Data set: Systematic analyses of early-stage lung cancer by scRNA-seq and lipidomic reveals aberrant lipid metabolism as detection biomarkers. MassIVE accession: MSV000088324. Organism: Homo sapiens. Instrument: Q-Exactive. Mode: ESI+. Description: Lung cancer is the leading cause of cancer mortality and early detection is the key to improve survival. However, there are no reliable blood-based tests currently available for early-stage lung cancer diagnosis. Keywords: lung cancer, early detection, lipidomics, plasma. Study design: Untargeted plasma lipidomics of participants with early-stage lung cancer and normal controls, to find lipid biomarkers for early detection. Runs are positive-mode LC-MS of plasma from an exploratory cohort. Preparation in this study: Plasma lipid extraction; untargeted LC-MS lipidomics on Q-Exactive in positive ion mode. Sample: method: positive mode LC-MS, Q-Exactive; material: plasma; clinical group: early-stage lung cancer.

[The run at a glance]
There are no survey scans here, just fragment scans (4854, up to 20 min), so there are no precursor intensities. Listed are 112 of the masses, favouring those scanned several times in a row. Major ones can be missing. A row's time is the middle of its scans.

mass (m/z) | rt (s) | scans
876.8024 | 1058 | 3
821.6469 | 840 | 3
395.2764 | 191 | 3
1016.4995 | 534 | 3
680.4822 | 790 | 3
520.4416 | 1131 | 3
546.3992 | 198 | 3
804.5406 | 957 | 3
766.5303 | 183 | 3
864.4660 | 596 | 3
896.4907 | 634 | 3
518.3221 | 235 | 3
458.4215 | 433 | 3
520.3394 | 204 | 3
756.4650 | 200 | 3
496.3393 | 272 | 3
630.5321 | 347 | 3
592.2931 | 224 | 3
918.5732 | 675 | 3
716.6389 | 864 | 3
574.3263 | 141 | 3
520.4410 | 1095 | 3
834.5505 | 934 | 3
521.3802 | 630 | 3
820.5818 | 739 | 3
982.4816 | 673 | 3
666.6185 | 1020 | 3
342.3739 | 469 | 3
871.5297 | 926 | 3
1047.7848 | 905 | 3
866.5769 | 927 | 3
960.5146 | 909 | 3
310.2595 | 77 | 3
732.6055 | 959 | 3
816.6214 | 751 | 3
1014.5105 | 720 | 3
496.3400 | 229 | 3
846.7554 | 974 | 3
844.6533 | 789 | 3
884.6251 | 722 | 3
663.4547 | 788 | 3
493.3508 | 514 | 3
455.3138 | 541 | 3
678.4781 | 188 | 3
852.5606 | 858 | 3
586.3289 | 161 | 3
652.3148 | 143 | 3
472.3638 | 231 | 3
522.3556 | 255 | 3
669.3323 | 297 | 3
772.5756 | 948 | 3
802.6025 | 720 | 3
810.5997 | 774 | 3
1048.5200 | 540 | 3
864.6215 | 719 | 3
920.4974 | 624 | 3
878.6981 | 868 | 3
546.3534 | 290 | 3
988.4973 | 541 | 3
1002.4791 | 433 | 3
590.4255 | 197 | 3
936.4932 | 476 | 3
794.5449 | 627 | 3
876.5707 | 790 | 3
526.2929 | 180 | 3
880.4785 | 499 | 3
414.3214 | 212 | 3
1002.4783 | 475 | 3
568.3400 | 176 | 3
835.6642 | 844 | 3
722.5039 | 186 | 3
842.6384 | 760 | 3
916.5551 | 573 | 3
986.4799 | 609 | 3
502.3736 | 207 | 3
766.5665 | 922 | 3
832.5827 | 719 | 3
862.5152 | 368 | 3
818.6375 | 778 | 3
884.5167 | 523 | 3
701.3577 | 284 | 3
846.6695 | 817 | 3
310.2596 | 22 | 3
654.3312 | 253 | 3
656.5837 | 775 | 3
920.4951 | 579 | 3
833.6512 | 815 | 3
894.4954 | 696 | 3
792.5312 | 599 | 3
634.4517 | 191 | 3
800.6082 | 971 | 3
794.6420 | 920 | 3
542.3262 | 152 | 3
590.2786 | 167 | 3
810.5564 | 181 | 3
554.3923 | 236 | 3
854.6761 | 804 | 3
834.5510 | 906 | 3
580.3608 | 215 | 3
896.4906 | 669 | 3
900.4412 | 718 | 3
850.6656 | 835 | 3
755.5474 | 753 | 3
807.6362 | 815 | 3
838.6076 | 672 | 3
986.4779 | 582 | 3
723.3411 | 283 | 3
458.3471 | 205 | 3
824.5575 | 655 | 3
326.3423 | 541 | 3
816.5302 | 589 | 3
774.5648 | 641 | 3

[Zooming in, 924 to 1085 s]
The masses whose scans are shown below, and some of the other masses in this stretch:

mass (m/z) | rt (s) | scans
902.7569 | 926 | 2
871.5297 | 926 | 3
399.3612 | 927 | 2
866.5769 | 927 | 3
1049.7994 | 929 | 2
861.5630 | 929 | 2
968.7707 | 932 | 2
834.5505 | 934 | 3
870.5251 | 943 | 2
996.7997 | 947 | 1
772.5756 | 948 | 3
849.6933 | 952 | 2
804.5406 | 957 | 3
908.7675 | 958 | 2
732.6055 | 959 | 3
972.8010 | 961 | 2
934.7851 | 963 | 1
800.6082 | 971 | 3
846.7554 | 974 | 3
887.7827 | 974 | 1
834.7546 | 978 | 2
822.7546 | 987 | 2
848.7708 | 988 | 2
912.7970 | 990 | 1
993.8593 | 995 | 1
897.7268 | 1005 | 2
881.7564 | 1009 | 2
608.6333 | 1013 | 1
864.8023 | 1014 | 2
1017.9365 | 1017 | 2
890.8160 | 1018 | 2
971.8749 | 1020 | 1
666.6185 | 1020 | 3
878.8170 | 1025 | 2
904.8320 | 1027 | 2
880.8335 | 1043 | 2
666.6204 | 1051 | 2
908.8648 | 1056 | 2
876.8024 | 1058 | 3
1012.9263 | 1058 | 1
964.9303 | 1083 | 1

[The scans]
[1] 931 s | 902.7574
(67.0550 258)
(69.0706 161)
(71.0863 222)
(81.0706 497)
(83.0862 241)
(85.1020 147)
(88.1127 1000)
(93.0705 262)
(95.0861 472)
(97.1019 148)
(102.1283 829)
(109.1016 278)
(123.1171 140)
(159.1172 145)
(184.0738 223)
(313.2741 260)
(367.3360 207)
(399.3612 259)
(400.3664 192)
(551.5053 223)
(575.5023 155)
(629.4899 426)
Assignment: Small ions: 159.1172 C12H15+, 123.1171 C9H15+, 109.1016 C8H13+, 102.1283 C6H16N+, 97.1019 C7H13+, 95.0861 C7H11+, 93.0705 C7H9+, 88.1127 C5H14N+, 85.1020 C6H13+, 83.0862 C6H11+, 81.0706 C6H9+, 71.0863 C5H11+, 69.0706 C5H9+, 67.0550 C5H7+.

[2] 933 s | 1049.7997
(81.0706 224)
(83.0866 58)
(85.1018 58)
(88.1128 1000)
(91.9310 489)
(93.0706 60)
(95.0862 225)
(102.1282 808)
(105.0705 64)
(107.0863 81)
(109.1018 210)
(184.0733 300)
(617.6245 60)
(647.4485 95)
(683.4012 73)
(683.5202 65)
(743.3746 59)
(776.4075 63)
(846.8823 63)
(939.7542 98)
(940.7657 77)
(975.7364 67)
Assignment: Small ions: 109.1018 C8H13+, 107.0863 C8H11+, 105.0705 C8H9+, 102.1282 C6H16N+, 95.0862 C7H11+, 93.0706 C7H9+, 88.1128 C5H14N+, 85.1018 C6H13+, 83.0866 C6H11+, 81.0706 C6H9+.

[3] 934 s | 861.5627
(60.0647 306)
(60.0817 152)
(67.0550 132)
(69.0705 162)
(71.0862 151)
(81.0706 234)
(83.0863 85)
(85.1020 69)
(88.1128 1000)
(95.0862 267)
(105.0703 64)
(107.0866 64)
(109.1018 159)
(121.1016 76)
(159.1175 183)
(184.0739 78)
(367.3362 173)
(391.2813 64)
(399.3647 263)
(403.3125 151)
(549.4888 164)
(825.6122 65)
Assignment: Small ions: 159.1175 C12H15+, 121.1016 C9H13+, 109.1018 C8H13+, 107.0866 C8H11+, 105.0703 C8H9+, 95.0862 C7H11+, 88.1128 C5H14N+, 85.1020 C6H13+, 83.0863 C6H11+, 81.0706 C6H9+, 71.0862 C5H11+, 69.0705 C5H9+, 67.0550 C5H7+, 60.0817 C3H10N+.

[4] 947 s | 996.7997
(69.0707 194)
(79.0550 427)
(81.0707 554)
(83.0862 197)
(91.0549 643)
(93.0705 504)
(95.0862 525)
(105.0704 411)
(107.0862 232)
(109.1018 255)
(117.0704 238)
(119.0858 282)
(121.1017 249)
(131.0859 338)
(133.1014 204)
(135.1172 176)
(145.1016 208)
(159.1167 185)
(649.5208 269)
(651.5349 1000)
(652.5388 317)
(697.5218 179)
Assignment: [M+NH4]+ of TG 62:12, C65H102O6 (rule-based lipid annotation).
Fragment ions: 69.0707 C5H9+; 79.0550 C6H7+; 81.0707 C6H9+; 83.0862 C6H11+; 91.0549 C7H7+; 93.0705 C7H9+; 95.0862 C7H11+; 105.0704 C8H9+; 107.0862 C8H11+; 109.1018 C8H13+; 117.0704 C9H9+; 119.0858 C9H11+; 121.1017 C9H13+; 131.0859 C10H11+; 133.1014 C10H13+; 135.1172 C10H15+; 145.1016 C11H13+; 159.1167 C12H15+; 649.5208 C43H69O4+; 651.5349 C43H71O4+; 697.5218 C47H69O4+

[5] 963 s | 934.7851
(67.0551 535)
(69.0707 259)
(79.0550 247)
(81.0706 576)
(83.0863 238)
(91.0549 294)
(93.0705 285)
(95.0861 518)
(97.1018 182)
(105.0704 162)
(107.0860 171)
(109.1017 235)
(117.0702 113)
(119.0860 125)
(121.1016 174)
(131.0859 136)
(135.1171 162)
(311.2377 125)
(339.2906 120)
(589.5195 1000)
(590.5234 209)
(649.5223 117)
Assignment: The ion is C60H104NO6+. Likely class: Glycerolipids.
Fragment ions: 67.0551 C5H7+; 69.0707 C5H9+; 79.0550 C6H7+; 81.0706 C6H9+; 83.0863 C6H11+; 91.0549 C7H7+; 93.0705 C7H9+; 95.0861 C7H11+; 97.1018 C7H13+; 105.0704 C8H9+; 107.0860 C8H11+; 109.1017 C8H13+; 117.0702 C9H9+; 119.0860 C9H11+; 121.1016 C9H13+; 131.0859 C10H11+; 135.1171 C10H15+; 311.2377 C22H31O+; 339.2906 C21H39O3+; 589.5195 C38H69O4+; 649.5223 C43H69O4+

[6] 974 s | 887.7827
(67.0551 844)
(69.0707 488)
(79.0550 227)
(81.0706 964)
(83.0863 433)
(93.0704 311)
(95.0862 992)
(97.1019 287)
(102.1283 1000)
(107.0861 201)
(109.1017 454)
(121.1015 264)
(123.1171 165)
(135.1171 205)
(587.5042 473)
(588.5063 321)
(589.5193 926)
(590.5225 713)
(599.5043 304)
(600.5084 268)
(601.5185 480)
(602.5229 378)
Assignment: The ion is C55H103N2O6+. Another ion of the same compound would help confirm this.
Fragment ions: 67.0551 C5H7+; 69.0707 C5H9+; 79.0550 C6H7+; 81.0706 C6H9+; 83.0863 C6H11+; 93.0704 C7H9+; 95.0862 C7H11+; 97.1019 C7H13+; 102.1283 C6H16N+; 107.0861 C8H11+; 109.1017 C8H13+; 121.1015 C9H13+; 123.1171 C9H15+; 135.1171 C10H15+

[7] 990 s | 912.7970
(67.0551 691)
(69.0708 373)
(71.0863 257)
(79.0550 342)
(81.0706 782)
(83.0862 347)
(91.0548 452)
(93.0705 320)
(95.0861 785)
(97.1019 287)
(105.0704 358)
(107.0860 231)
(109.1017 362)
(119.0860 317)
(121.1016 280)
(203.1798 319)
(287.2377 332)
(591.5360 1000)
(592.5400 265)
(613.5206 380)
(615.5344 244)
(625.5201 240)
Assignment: triacylglycerol; TG 55:5; C58H102O6; [M+NH4]+. Only the total of carbons and double bonds is known.
Fragment ions: 67.0551 C5H7+; 69.0708 C5H9+; 71.0863 C5H11+; 79.0550 C6H7+; 81.0706 C6H9+; 83.0862 C6H11+; 91.0548 C7H7+; 93.0705 C7H9+; 95.0861 C7H11+; 97.1019 C7H13+; 105.0704 C8H9+; 107.0860 C8H11+; 109.1017 C8H13+; 119.0860 C9H11+; 121.1016 C9H13+; 203.1798 C15H23+; 287.2377 C20H31O+; 591.5360 C38H71O4+; 613.5206 C40H69O4+; 615.5344 C40H71O4+; 625.5201 C41H69O4+

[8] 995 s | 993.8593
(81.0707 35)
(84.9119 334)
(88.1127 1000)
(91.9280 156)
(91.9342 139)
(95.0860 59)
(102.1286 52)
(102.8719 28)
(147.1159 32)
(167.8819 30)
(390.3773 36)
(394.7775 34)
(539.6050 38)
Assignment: The ion is C63H113N2O6+. Another ion of the same compound would help confirm this.
Fragment ions: 88.1127 C5H14N+; 95.0860 C7H11+; 102.1286 C6H16N+

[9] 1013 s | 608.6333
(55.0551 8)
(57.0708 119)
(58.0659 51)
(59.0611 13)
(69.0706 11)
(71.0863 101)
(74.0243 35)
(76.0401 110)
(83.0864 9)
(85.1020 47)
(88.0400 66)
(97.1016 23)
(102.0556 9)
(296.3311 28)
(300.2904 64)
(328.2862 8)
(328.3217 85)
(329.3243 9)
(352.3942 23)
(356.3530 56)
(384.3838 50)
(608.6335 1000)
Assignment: The ion is C40H82NO2+.
Fragment ions: 55.0551 C4H7+; 57.0708 C4H9+; 58.0659 C3H8N+; 69.0706 C5H9+; 71.0863 C5H11+; 74.0243 C2H4NO2+; 76.0401 C2H6NO2+; 83.0864 C6H11+; 85.1020 C6H13+; 88.0400 C3H6NO2+; 97.1016 C7H13+; 102.0556 C4H8NO2+; 296.3311 C20H42N+; 300.2904 C18H38NO2+; 328.3217 C20H42NO2+; 352.3942 C24H50N+; 356.3530 C22H46NO2+; 384.3838 C24H50NO2+; 608.6335 C40H82NO2+ precursor

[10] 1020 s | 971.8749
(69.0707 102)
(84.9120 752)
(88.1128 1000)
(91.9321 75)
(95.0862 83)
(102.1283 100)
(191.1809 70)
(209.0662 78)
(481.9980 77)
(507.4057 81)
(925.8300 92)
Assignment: The ion is C61H115N2O6+. Another ion of the same compound would help confirm this.
Fragment ions: 69.0707 C5H9+; 88.1128 C5H14N+; 95.0862 C7H11+; 102.1283 C6H16N+; 191.1809 C14H23+; 507.4057 C31H55O5+; 925.8300 C60H109O6+ loss of CH6N2

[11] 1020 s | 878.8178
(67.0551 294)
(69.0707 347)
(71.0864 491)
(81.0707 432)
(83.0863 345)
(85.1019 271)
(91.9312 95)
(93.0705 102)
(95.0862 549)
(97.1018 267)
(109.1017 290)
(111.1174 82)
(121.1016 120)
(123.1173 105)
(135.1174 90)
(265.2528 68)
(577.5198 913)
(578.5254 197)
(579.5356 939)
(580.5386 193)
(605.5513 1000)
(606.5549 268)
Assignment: Lipid: TG 52:1 (C55H104O6, [M+NH4]+).
Fragment ions: 67.0551 C5H7+; 69.0707 C5H9+; 71.0864 C5H11+; 81.0707 C6H9+; 83.0863 C6H11+; 85.1019 C6H13+; 93.0705 C7H9+; 95.0862 C7H11+; 97.1018 C7H13+; 109.1017 C8H13+; 111.1174 C8H15+; 121.1016 C9H13+; 123.1173 C9H15+; 135.1174 C10H15+; 265.2528 C18H33O+; 577.5198 C37H69O4+; 579.5356 C37H71O4+; 605.5513 C39H73O4+

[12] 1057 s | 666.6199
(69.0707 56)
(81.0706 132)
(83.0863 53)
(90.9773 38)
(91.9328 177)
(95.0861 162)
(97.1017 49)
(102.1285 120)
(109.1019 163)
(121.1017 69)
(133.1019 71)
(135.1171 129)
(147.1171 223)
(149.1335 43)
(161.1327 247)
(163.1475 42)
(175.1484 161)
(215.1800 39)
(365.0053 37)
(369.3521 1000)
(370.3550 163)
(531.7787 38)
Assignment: The ion is C45H80NO2+. Likely class: Steroids and steroid derivatives.
Fragment ions: 69.0707 C5H9+; 81.0706 C6H9+; 83.0863 C6H11+; 95.0861 C7H11+; 97.1017 C7H13+; 109.1019 C8H13+; 121.1017 C9H13+; 133.1019 C10H13+; 135.1171 C10H15+; 147.1171 C11H15+; 149.1335 C11H17+; 161.1327 C12H17+; 175.1484 C13H19+; 369.3521 C27H45+

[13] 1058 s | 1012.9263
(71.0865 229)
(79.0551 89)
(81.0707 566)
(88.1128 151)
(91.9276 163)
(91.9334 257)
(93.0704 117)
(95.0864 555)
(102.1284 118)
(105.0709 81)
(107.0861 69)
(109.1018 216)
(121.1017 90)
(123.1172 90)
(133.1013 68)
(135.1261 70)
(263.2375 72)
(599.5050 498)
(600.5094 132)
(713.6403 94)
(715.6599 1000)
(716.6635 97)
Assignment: The ion is C65H122NO6+. Likely class: Glycerolipids.
Fragment ions: 71.0865 C5H11+; 79.0551 C6H7+; 81.0707 C6H9+; 93.0704 C7H9+; 95.0864 C7H11+; 105.0709 C8H9+; 107.0861 C8H11+; 109.1018 C8H13+; 121.1017 C9H13+; 123.1172 C9H15+; 133.1013 C10H13+; 263.2375 C18H31O+; 599.5050 C39H67O4+; 715.6599 C47H87O4+

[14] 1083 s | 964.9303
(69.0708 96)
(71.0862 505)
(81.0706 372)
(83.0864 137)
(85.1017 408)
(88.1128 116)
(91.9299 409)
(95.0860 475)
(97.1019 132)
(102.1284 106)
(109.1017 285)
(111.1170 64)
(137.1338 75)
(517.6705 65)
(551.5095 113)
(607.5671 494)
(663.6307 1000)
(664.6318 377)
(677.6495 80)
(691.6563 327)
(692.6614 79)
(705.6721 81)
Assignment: The ion is C61H122NO6+. Likely class: Glycerolipids.
Fragment ions: 69.0708 C5H9+; 71.0862 C5H11+; 81.0706 C6H9+; 83.0864 C6H11+; 85.1017 C6H13+; 95.0860 C7H11+; 97.1019 C7H13+; 109.1017 C8H13+; 111.1170 C8H15+; 137.1338 C10H17+; 551.5095 C35H67O4+; 607.5671 C39H75O4+; 663.6307 C43H83O4+; 677.6495 C44H85O4+

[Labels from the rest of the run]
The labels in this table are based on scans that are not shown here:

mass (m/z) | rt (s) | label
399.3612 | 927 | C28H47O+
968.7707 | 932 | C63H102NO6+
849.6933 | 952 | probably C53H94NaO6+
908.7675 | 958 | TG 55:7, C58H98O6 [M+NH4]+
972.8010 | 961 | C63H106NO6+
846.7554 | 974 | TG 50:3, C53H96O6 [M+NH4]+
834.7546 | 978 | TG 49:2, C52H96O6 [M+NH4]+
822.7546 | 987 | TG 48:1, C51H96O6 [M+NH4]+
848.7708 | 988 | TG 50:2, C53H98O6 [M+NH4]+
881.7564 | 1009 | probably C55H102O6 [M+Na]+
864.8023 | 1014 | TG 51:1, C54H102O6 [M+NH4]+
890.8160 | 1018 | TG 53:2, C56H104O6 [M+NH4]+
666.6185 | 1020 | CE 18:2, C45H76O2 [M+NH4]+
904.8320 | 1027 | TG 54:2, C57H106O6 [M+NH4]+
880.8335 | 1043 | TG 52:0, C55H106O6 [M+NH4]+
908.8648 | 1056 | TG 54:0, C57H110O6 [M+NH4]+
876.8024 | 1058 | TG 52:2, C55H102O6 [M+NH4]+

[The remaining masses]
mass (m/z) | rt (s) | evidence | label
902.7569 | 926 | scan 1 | unassigned
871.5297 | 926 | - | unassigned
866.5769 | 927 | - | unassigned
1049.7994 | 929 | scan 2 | unassigned
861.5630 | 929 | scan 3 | unassigned
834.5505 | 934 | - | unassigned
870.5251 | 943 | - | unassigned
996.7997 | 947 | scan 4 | TG 62:12, C65H102O6 [M+NH4]+
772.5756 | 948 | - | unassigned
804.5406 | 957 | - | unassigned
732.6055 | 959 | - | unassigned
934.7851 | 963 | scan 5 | C60H104NO6+
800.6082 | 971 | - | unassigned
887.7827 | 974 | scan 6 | probably C55H103N2O6+
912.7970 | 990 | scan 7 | TG 55:5, C58H102O6 [M+NH4]+
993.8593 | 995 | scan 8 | probably C63H113N2O6+
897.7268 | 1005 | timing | probably [M+K]+ of the molecule that gives 881.7564 (C55H102O6)
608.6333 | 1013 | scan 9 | C40H82NO2+
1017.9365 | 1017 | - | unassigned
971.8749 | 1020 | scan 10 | probably C61H115N2O6+
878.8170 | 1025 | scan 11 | TG 52:1, C55H104O6 [M+NH4]+
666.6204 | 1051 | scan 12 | C45H80NO2+
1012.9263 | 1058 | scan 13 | C65H122NO6+
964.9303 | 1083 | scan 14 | C61H122NO6+

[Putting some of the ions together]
- At 1009 s, 2 masses probably come from one molecule, C55H102O6: 881.7564 [M+Na]+ and 897.7268 [M+K]+.